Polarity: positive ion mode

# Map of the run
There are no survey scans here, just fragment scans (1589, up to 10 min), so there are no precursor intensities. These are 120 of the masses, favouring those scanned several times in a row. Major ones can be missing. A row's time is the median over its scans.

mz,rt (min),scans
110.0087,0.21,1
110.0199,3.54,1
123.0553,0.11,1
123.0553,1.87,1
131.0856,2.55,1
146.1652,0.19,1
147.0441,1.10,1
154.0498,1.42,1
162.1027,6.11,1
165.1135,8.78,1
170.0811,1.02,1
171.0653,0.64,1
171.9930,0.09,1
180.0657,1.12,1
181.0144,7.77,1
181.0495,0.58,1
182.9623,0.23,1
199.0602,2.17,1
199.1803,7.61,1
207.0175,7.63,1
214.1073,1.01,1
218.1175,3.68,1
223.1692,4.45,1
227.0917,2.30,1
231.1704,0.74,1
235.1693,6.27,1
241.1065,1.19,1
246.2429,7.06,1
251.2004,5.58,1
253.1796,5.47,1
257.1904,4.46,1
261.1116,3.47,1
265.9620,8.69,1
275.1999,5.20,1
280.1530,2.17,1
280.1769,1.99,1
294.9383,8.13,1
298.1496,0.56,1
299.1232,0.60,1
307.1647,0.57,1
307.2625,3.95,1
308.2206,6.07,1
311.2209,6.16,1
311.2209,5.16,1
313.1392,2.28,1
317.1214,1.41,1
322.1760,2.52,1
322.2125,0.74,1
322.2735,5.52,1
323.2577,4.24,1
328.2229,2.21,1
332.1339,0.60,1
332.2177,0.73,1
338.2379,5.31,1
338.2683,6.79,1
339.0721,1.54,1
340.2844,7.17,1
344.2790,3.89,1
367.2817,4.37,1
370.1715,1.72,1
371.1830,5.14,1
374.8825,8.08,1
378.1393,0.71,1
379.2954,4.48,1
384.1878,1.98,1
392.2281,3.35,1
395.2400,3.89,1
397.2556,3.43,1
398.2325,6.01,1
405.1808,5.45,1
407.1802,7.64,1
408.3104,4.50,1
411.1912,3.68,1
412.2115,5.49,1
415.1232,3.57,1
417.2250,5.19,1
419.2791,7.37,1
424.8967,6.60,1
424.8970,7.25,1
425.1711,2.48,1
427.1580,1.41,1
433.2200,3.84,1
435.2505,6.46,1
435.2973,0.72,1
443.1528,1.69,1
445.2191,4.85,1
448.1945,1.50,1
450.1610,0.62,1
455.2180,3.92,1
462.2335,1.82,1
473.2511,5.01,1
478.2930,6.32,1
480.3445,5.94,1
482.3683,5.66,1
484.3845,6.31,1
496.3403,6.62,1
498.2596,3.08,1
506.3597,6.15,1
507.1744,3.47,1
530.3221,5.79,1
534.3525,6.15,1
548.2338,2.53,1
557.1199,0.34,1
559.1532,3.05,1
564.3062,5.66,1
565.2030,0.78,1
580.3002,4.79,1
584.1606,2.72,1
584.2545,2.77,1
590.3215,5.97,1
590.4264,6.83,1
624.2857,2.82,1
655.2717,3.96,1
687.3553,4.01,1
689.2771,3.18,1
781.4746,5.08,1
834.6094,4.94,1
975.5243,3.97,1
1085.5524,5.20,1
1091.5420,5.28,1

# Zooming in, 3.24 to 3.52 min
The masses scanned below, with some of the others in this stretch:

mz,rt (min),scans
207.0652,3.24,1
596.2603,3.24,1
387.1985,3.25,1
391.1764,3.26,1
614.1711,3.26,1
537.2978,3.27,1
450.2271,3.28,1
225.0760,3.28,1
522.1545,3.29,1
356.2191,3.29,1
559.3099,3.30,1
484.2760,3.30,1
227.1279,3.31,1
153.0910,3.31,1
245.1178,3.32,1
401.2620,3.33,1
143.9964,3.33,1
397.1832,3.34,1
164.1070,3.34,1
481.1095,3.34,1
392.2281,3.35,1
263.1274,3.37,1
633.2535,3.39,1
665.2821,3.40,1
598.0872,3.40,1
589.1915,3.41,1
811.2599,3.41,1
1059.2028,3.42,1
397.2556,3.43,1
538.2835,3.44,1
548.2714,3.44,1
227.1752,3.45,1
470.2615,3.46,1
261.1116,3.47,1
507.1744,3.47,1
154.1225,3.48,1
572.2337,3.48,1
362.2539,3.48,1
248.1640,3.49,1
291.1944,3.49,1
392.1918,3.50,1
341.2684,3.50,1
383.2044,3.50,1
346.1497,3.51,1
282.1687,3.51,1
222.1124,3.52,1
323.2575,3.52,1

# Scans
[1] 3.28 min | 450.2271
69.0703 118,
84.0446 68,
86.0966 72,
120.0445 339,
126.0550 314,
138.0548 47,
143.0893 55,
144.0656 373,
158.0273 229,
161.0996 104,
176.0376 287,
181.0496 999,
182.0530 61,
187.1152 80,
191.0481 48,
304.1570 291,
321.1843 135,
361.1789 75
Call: Mass differences fit C5H7NO3 to 321.1843. Fragments with one fitting formula: 144.0656 C6H10NO3+, 86.0966 C5H12N+, 84.0446 C4H6NO+, 69.0703 C5H9+. Tentative formulas, best first: C19H36N3O7S+ 0.10.

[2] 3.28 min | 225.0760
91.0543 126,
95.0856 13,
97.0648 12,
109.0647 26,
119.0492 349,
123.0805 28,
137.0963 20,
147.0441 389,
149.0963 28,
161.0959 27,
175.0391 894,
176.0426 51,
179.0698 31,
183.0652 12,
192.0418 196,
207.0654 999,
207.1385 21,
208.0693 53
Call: Putatively Sinapic acid (C11H12O5, [M+H]+): COc1cc(C=CC(=O)O)cc(OC)c1O.
Peak assignments: 207.0654 C11H11O4+ loss of H2O | 192.0418 C10H8O4+• | 183.0652 C9H11O4+ loss of C2H2O | 179.0698 C10H11O3+ loss of CH2O2 | 175.0391 C10H7O3+ | 147.0441 C9H7O2+ coumaroyl acylium | 119.0492 C8H7O+ | 91.0543 C7H7+ benzyl/tropylium

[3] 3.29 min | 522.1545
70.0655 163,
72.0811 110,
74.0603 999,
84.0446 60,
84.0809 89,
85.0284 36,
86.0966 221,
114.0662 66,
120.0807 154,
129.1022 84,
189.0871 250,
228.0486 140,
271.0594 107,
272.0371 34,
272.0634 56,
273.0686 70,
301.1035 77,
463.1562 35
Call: Fragments with one fitting formula: 120.0807 C8H10N+, 114.0662 C4H8N3O+, 86.0966 C5H12N+, 84.0809 C5H10N+, 84.0446 C4H6NO+, 74.0603 C3H8NO+, 72.0811 C4H10N+, 70.0655 C4H8N+. Tentative formulas, best first: C23H28N3O9S+ 0.09.

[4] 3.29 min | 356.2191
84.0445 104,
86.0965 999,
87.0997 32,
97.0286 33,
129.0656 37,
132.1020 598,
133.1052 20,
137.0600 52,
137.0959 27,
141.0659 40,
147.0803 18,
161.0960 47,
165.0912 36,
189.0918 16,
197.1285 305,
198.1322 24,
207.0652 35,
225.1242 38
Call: Composition C17H30N3O5+; not identified further. Estimated probability 1.00.
Peak assignments: 197.1285 C10H17N2O2+ | 161.0960 C11H13O+ | 141.0659 C6H9N2O2+ | 137.0600 C8H9O2+ | 132.1020 C6H14NO2+ | 86.0965 C5H12N+ | 84.0445 C4H6NO+

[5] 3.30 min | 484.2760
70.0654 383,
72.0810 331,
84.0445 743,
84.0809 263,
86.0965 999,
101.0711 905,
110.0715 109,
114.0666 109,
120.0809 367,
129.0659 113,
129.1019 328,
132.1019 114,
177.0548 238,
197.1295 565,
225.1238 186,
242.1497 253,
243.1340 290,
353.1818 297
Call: Composition C22H38N5O7+; not identified further. Estimated probability 0.94.
Peak assignments: 353.1818 C16H25N4O5+ | 243.1340 C11H19N2O4+ | 242.1497 C11H20N3O3+ | 225.1238 C11H17N2O3+ | 197.1295 C10H17N2O2+ | 177.0548 C10H9O3+ | 132.1019 C6H14NO2+ | 129.1019 C6H13N2O+ | 129.0659 C5H9N2O2+ | 120.0809 C8H10N+ | 114.0666 C4H8N3O+ | 110.0715 C5H8N3+ | 101.0711 C4H9N2O+ | 86.0965 C5H12N+ | 84.0809 C5H10N+ | 84.0445 C4H6NO+ | 72.0810 C4H10N+ | 70.0654 C4H8N+

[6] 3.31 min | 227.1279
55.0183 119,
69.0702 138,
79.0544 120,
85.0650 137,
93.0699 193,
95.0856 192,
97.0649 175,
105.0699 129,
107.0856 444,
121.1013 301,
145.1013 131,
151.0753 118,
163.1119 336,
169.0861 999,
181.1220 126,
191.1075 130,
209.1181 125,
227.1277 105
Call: Composition C12H19O4+; not identified further. Estimated probability 1.00.
Peak assignments: 227.1277 precursor | 209.1181 C12H17O3+ loss of H2O | 191.1075 C12H15O2+ loss of 2 H2O | 181.1220 C11H17O2+ loss of CH2O2 | 169.0861 C9H13O3+ loss of C3H6O | 163.1119 C11H15O+ loss of CH2O2 + H2O | 151.0753 C9H11O2+ loss of C3H8O2 | 145.1013 C11H13+ | 121.1013 C9H13+ | 107.0856 C8H11+ | 105.0699 C8H9+ | 97.0649 C6H9O+ | 95.0856 C7H11+ | 93.0699 C7H9+ | 85.0650 C5H9O+ | 79.0544 C6H7+ | 69.0702 C5H9+ | 55.0183 C3H3O+

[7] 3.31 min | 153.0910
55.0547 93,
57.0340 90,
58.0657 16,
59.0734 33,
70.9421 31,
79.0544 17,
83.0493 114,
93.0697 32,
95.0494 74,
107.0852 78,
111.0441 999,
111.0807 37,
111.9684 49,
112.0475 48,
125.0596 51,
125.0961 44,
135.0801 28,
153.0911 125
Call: C9H13O2+; most likely C9H12O2 as [M+H]+. No structure assigned. Estimated probability 0.80.
Ranked candidates for C9H12O2 [M+H]+: 2-Isopropyl-1,4-benzenediol, CC(C)c1cc(O)ccc1O, p=0.10 | 4-butylcyclopent-4-ene-1,3-dione, CCCCC1=CC(=O)CC1=O, p=0.07 | 3-butylidene-5-methylfuran-2-one, CCCC=C1C=C(C)OC1=O, p=0.05 | none of these, p=0.78
Peak assignments: 153.0911 precursor | 125.0961 C8H13O+ loss of CO | 125.0596 C7H9O2+ loss of C2H4 | 111.0441 C6H7O2+ loss of C3H6 | 107.0852 C8H11+ loss of CH2O2 | 95.0494 C6H7O+ loss of C3H6O | 83.0493 C5H7O+ loss of C4H6O | 57.0340 C3H5O+ loss of C6H8O | 55.0547 C4H7+ loss of C5H6O2

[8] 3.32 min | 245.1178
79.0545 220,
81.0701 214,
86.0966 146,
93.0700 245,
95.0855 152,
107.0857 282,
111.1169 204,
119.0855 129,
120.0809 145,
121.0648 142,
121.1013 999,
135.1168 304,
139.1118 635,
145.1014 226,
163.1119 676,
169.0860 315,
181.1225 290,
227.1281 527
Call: Fragments with one fitting formula: 163.1119 C11H15O+, 145.1014 C11H13+, 139.1118 C9H15O+, 135.1168 C10H15+, 121.1013 C9H13+, 120.0809 C8H10N+, 119.0855 C9H11+, 107.0857 C8H11+, 95.0855 C7H11+, 93.0700 C7H9+, 86.0966 C5H12N+, 81.0701 C6H9+, 79.0545 C6H7+.

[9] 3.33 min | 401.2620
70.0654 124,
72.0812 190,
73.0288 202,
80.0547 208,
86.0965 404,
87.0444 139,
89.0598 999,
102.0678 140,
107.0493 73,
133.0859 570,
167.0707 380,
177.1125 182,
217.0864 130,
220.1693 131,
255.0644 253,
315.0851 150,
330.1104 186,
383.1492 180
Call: Fragments with one fitting formula: 107.0493 C7H7O+, 89.0598 C4H9O2+, 87.0444 C4H7O2+, 86.0965 C5H12N+, 73.0288 C3H5O2+, 72.0812 C4H10N+, 70.0654 C4H8N+.

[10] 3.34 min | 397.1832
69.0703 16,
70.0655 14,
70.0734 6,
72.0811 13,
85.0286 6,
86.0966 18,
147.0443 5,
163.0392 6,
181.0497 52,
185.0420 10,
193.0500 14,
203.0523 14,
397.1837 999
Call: Tentative composition C19H26N4NaO4+. A better scan would help confirm this. Estimated probability 0.63.
Peak assignments: 397.1837 precursor | 181.0497 C9H9O4+ | 163.0392 C9H7O3+ | 147.0443 C9H7O2+ | 86.0966 C5H12N+ | 85.0286 C4H5O2+ | 72.0811 C4H10N+ | 70.0655 C4H8N+ | 69.0703 C5H9+

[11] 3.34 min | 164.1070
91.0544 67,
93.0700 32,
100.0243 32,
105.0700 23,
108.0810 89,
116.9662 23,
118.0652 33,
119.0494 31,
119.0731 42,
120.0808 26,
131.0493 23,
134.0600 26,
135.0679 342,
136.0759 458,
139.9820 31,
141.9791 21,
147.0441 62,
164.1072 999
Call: C10H14NO+; most likely C10H13NO as [M+H]+. No structure assigned. Estimated probability 0.91.
Ranked candidates for C10H13NO [M+H]+: 4-ethoxy-2,3-dihydro-1H-indole, CCOc1cccc2c1CCN2, p=0.24 | 5-ethoxy-2,3-dihydro-1H-indole, CCOc1ccc2c(c1)CCN2, p=0.06 | none of these, p=0.70
Peak assignments: 164.1072 precursor | 136.0759 C8H10NO+ loss of C2H4 | 135.0679 C8H9NO+• | 134.0600 C8H8NO+ loss of C2H6 | 120.0808 C8H10N+ loss of C2H4O | 119.0494 C8H7O+ loss of C2H7N | 118.0652 C8H8N+ loss of C2H6O | 108.0810 C7H10N+ loss of C3H4O | 105.0700 C8H9+ loss of C2H5NO | 93.0700 C7H9+ loss of C3H5NO | 91.0544 C7H7+ loss of C3H7NO

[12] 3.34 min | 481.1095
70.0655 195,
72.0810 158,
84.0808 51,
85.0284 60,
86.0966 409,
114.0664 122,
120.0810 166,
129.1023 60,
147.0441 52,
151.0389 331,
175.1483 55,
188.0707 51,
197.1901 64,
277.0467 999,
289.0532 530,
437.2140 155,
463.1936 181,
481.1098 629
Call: Fragments with one fitting formula: 129.1023 C6H13N2O+, 120.0810 C8H10N+, 86.0966 C5H12N+, 85.0284 C4H5O2+, 84.0808 C5H10N+, 72.0810 C4H10N+, 70.0655 C4H8N+.

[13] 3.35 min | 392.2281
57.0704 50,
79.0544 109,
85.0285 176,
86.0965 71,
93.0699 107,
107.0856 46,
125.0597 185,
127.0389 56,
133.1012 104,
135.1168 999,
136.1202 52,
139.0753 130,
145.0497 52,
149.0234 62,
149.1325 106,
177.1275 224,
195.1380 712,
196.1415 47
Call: Composition C18H34NO8+; not identified further. Estimated probability 1.00.
Peak assignments: 195.1380 C12H19O2+ | 177.1275 C12H17O+ | 149.1325 C11H17+ | 149.0234 C8H5O3+ | 145.0497 C6H9O4+ | 139.0753 C8H11O2+ | 135.1168 C10H15+ | 133.1012 C10H13+ | 127.0389 C6H7O3+ | 125.0597 C7H9O2+ | 107.0856 C8H11+ | 93.0699 C7H9+ | 85.0285 C4H5O2+ | 79.0544 C6H7+ | 57.0704 C4H9+

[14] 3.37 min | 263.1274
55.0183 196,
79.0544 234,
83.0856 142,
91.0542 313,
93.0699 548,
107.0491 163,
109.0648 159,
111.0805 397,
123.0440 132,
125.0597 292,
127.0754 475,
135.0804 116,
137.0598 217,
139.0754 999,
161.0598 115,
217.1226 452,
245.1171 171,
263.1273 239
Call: Composition C15H19O4+; not identified further. Estimated probability 1.00.
Peak assignments: 263.1273 precursor | 245.1171 C15H17O3+ loss of H2O | 217.1226 C14H17O2+ loss of CH2O2 | 161.0598 C10H9O2+ | 139.0754 C8H11O2+ | 137.0598 C8H9O2+ | 135.0804 C9H11O+ | 127.0754 C7H11O2+ | 125.0597 C7H9O2+ | 123.0440 C7H7O2+ | 111.0805 C7H11O+ | 109.0648 C7H9O+ | 107.0491 C7H7O+ | 93.0699 C7H9+ | 91.0542 C7H7+ | 83.0856 C6H11+ | 79.0544 C6H7+ | 55.0183 C3H3O+

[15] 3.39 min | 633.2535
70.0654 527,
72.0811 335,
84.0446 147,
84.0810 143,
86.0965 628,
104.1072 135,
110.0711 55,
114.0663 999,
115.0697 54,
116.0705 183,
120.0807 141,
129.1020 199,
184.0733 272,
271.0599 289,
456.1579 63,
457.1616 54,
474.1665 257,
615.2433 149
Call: Mass differences fit H2O to 615.2433. Fragments with one fitting formula: 120.0807 C8H10N+, 116.0705 C5H10NO2+, 110.0711 C5H8N3+, 104.1072 C5H14NO+, 86.0965 C5H12N+, 84.0810 C5H10N+, 84.0446 C4H6NO+, 72.0811 C4H10N+, 70.0654 C4H8N+.

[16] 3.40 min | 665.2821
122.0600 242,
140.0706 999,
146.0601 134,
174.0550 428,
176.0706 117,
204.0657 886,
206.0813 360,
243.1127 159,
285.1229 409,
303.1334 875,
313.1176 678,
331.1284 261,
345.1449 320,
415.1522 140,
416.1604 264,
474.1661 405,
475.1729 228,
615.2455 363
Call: Tentative composition C34H41N4O10+. Estimated probability 0.56.
Peak assignments: 615.2455 C33H35N4O8+ | 474.1661 C26H24N3O6+ | 416.1604 C24H22N3O4+ | 345.1449 C18H21N2O5+ | 331.1284 C17H19N2O5+ | 313.1176 C17H17N2O4+ | 303.1334 C16H19N2O4+ | 285.1229 C16H17N2O3+ | 243.1127 C14H15N2O2+ | 206.0813 C11H12NO3+ | 204.0657 C11H10NO3+ | 176.0706 C10H10NO2+ | 174.0550 C10H8NO2+ | 146.0601 C9H8NO+ | 140.0706 C7H10NO2+ | 122.0600 C7H8NO+

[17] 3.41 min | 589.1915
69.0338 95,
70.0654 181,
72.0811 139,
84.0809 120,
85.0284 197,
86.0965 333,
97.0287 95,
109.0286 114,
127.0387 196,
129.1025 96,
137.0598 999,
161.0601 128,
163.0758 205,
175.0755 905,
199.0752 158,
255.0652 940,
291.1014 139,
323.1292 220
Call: Fragments with one fitting formula: 129.1025 C6H13N2O+, 109.0286 C6H5O2+, 97.0287 C5H5O2+, 86.0965 C5H12N+, 85.0284 C4H5O2+, 84.0809 C5H10N+, 72.0811 C4H10N+, 70.0654 C4H8N+, 69.0338 C4H5O+.

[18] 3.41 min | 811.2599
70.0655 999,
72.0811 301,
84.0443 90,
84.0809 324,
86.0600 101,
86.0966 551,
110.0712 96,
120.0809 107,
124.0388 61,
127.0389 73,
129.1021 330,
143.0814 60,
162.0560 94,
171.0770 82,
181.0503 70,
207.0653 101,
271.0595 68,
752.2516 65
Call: Fragments with one fitting formula: 143.0814 C6H11N2O2+, 120.0809 C8H10N+, 110.0712 C5H8N3+, 86.0966 C5H12N+, 86.0600 C4H8NO+, 84.0809 C5H10N+, 84.0443 C4H6NO+, 72.0811 C4H10N+, 70.0655 C4H8N+.

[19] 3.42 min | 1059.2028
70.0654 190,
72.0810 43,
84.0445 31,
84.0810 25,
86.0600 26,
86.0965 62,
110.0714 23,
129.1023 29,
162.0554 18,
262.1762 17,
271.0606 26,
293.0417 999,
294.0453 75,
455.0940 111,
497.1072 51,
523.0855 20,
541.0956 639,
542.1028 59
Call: Fragments with one fitting formula: 86.0965 C5H12N+, 70.0654 C4H8N+.

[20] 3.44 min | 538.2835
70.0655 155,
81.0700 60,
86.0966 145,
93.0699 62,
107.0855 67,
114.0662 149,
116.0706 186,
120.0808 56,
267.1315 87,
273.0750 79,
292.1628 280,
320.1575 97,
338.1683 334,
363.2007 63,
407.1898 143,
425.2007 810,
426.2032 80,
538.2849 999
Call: Fragments with one fitting formula: 120.0808 C8H10N+, 116.0706 C5H10NO2+, 114.0662 C4H8N3O+, 107.0855 C8H11+, 93.0699 C7H9+, 86.0966 C5H12N+, 81.0700 C6H9+, 70.0655 C4H8N+.

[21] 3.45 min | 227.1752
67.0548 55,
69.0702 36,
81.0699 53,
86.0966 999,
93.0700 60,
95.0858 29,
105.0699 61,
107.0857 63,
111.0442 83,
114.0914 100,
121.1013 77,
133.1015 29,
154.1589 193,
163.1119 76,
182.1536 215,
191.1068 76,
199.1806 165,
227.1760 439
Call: C12H23N2O2+; most likely C12H22N2O2 as [M+H]+. No structure assigned. Estimated probability 0.91. Class: Carboxylic acids and derivatives.
Ranked candidates for C12H22N2O2 [M+H]+: Cyclo(L-leucyl-leucyl), CC(C)CC1NC(=O)C(CC(C)C)NC1=O, p=0.15 | Cyclo-(Leu-Ile), CCC(C)C1N=C(O)C(CC(C)C)N=C1O, p=0.07 | cyclo(L-isoleucyl-isoleucyl), CCC(C)C1NC(=O)C(C(C)CC)NC1=O, p=0.03 | none of these, p=0.75
Peak assignments: 227.1760 precursor | 199.1806 C11H23N2O+ loss of CO | 182.1536 C11H20NO+ loss of CH3NO | 163.1119 C11H15O+ | 154.1589 C10H20N+ loss of C2H3NO2 | 121.1013 C9H13+ | 114.0914 C6H12NO+ | 111.0442 C6H7O2+ | 107.0857 C8H11+ | 105.0699 C8H9+ | 93.0700 C7H9+ | 86.0966 C5H12N+ | 81.0699 C6H9+ | 67.0548 C5H7+

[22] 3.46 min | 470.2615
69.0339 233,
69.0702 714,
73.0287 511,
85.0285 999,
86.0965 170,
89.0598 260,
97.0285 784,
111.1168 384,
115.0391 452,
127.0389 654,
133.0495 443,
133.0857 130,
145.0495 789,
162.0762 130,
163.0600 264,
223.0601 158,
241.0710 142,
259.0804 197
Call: C20H40NO11+; most likely C20H36O11 as [M+NH4]+. No structure assigned. Estimated probability 0.93. Class: Fatty Acyls.
Peak assignments: 241.0710 C11H13O6+ | 223.0601 C11H11O5+ | 163.0600 C6H11O5+ | 162.0762 C6H12NO4+ | 145.0495 C6H9O4+ | 133.0857 C6H13O3+ | 133.0495 C5H9O4+ | 127.0389 C6H7O3+ | 115.0391 C5H7O3+ | 111.1168 C8H15+ | 97.0285 C5H5O2+ | 89.0598 C4H9O2+ | 85.0285 C4H5O2+ | 73.0287 C3H5O2+ | 69.0702 C5H9+ | 69.0339 C4H5O+

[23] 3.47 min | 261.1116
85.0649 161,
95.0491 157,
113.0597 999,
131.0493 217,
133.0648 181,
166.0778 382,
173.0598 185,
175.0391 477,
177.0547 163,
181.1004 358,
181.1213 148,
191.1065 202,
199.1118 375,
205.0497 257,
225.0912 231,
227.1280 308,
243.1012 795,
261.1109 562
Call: Level 4: C15H17O4+.
Peak assignments: 261.1109 precursor | 243.1012 C15H15O3+ loss of H2O | 225.0912 C15H13O2+ loss of 2 H2O | 205.0497 C11H9O4+ loss of C4H8 | 199.1118 C14H15O+ loss of CH2O3 | 191.1065 C12H15O2+ loss of C3H2O2 | 181.1004 C14H13+ loss of CH4O4 | 177.0547 C10H9O3+ loss of C5H8O | 175.0391 C10H7O3+ loss of C5H10O | 173.0598 C11H9O2+ loss of C4H8O2 | 166.0778 C13H10+• | 133.0648 C9H9O+ | 131.0493 C9H7O+ | 113.0597 C6H9O2+ | 95.0491 C6H7O+ | 85.0649 C5H9O+

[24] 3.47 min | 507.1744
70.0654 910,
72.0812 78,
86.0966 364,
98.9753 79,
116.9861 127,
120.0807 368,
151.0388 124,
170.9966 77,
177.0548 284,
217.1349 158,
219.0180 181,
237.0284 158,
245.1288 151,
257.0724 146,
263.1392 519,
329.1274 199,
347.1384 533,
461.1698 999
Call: Mass differences fit CH2O2 to 461.1698. Fragments with one fitting formula: 120.0807 C8H10N+, 86.0966 C5H12N+, 72.0812 C4H10N+, 70.0654 C4H8N+. Tentative formulas, best first: C19H31N4O10S+ 0.31.

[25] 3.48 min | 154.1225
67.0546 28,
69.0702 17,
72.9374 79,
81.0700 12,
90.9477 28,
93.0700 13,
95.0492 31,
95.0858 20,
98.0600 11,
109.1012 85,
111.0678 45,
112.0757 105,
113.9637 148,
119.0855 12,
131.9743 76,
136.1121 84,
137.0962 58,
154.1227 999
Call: Composition C9H16NO+; not identified further. Estimated probability 0.99.
Peak assignments: 154.1227 precursor | 137.0962 C9H13O+ loss of NH3 | 136.1121 C9H14N+ loss of H2O | 119.0855 C9H11+ loss of H2O + NH3 | 112.0757 C6H10NO+ loss of C3H6 | 109.1012 C8H13+ loss of CH3NO | 98.0600 C5H8NO+ loss of C4H8 | 95.0858 C7H11+ loss of C2H5NO | 95.0492 C6H7O+ loss of C3H9N | 93.0700 C7H9+ loss of C2H7NO | 81.0700 C6H9+ loss of C3H7NO | 69.0702 C5H9+ loss of C4H7NO | 67.0546 C5H7+ loss of C4H9NO

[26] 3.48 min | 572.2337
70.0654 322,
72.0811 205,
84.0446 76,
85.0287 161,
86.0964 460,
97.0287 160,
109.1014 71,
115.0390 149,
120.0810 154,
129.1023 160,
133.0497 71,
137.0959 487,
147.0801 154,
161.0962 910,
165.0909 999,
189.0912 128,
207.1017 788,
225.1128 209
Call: Composition C26H38NO13+; not identified further. Estimated probability 0.99.
Peak assignments: 225.1128 C12H17O4+ | 207.1017 C12H15O3+ | 189.0912 C12H13O2+ | 165.0909 C10H13O2+ | 161.0962 C11H13O+ | 147.0801 C10H11O+ | 137.0959 C9H13O+ | 133.0497 C5H9O4+ | 115.0390 C5H7O3+ | 109.1014 C8H13+ | 97.0287 C5H5O2+ | 85.0287 C4H5O2+

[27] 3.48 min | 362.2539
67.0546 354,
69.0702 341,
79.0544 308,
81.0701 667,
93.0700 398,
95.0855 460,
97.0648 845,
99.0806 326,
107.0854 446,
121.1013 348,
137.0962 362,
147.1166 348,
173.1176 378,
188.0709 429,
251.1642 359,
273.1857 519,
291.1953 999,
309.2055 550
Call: Composition C18H36NO6+; not identified further. Estimated probability 0.98.
Peak assignments: 309.2055 C18H29O4+ loss of 2 H2O + NH3 | 291.1953 C18H27O3+ | 273.1857 C18H25O2+ | 251.1642 C15H23O3+ | 173.1176 C9H17O3+ | 147.1166 C11H15+ | 137.0962 C9H13O+ | 121.1013 C9H13+ | 107.0854 C8H11+ | 99.0806 C6H11O+ | 97.0648 C6H9O+ | 95.0855 C7H11+ | 93.0700 C7H9+ | 81.0701 C6H9+ | 79.0544 C6H7+ | 69.0702 C5H9+ | 67.0546 C5H7+

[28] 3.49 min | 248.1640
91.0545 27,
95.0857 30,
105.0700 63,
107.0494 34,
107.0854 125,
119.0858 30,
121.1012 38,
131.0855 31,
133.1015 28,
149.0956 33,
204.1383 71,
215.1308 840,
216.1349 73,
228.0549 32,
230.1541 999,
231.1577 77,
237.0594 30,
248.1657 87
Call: C15H22NO2+; most likely C15H21NO2 as [M+H]+. No structure assigned. Estimated probability 0.70.
Peak assignments: 248.1657 precursor | 230.1541 C15H20NO+ loss of H2O | 215.1308 C14H17NO+• | 204.1383 C13H18NO+ loss of C2H4O | 107.0854 C8H11+ | 105.0700 C8H9+

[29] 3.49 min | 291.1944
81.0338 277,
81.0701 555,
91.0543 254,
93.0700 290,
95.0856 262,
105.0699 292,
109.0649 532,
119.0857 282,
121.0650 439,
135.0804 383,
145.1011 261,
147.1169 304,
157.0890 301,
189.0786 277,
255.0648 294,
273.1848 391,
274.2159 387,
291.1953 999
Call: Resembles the [M+H-H2O]+ spectrum of FA 18:3;O2 (m/z 293.2111); the precursor differs by -H2. That gives C18H27O3+. Treat the relationship as a lead only.
Peak assignments: 291.1953 precursor | 273.1848 C18H25O2+ loss of H2O | 147.1169 C11H15+ | 145.1011 C11H13+ | 135.0804 C9H11O+ | 121.0650 C8H9O+ | 119.0857 C9H11+ | 109.0649 C7H9O+ | 105.0699 C8H9+ | 95.0856 C7H11+ | 93.0700 C7H9+ | 91.0543 C7H7+ | 81.0701 C6H9+ | 81.0338 C5H5O+

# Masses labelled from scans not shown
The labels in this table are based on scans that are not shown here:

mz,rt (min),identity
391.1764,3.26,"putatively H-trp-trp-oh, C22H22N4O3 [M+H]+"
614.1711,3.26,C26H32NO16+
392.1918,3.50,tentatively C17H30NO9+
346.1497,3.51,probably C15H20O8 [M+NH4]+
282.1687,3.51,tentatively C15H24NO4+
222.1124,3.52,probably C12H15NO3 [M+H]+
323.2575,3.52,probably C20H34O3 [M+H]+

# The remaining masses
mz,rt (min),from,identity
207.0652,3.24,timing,probably [M+H-H2O]+ of the molecule that gives 225.0760 (putatively Sinapic acid)
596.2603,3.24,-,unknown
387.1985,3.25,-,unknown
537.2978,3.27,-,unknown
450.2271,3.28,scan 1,unknown
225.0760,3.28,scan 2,"putatively Sinapic acid, C11H12O5 [M+H]+"
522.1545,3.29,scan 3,unknown
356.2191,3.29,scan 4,C17H30N3O5+
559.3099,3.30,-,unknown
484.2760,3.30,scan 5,C22H38N5O7+
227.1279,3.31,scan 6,C12H19O4+
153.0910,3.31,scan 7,probably C9H12O2 [M+H]+
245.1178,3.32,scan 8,unknown
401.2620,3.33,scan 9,unknown
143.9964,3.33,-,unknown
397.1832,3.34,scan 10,tentatively C19H26N4NaO4+
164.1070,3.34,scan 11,probably C10H13NO [M+H]+
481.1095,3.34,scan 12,unknown
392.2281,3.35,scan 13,C18H34NO8+
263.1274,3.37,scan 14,C15H19O4+
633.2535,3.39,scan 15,unknown
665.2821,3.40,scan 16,tentatively C34H41N4O10+
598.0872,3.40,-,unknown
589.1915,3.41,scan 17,unknown
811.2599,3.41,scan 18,unknown
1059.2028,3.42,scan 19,unknown
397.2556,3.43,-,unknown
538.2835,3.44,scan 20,unknown
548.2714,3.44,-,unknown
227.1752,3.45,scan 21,probably C12H22N2O2 [M+H]+
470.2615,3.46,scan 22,probably C20H36O11 [M+NH4]+
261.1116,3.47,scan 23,C15H17O4+
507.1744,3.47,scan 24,unknown
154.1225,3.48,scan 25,C9H16NO+
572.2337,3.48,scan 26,C26H38NO13+
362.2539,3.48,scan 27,C18H36NO6+
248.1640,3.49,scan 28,probably C15H21NO2 [M+H]+
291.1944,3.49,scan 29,C18H27O3+
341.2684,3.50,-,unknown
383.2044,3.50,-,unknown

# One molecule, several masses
- At 3.28 min, 2 masses probably come from one molecule, putatively Sinapic acid (C11H12O5): 225.0760 [M+H]+ and 207.0652 [M+H-H2O]+.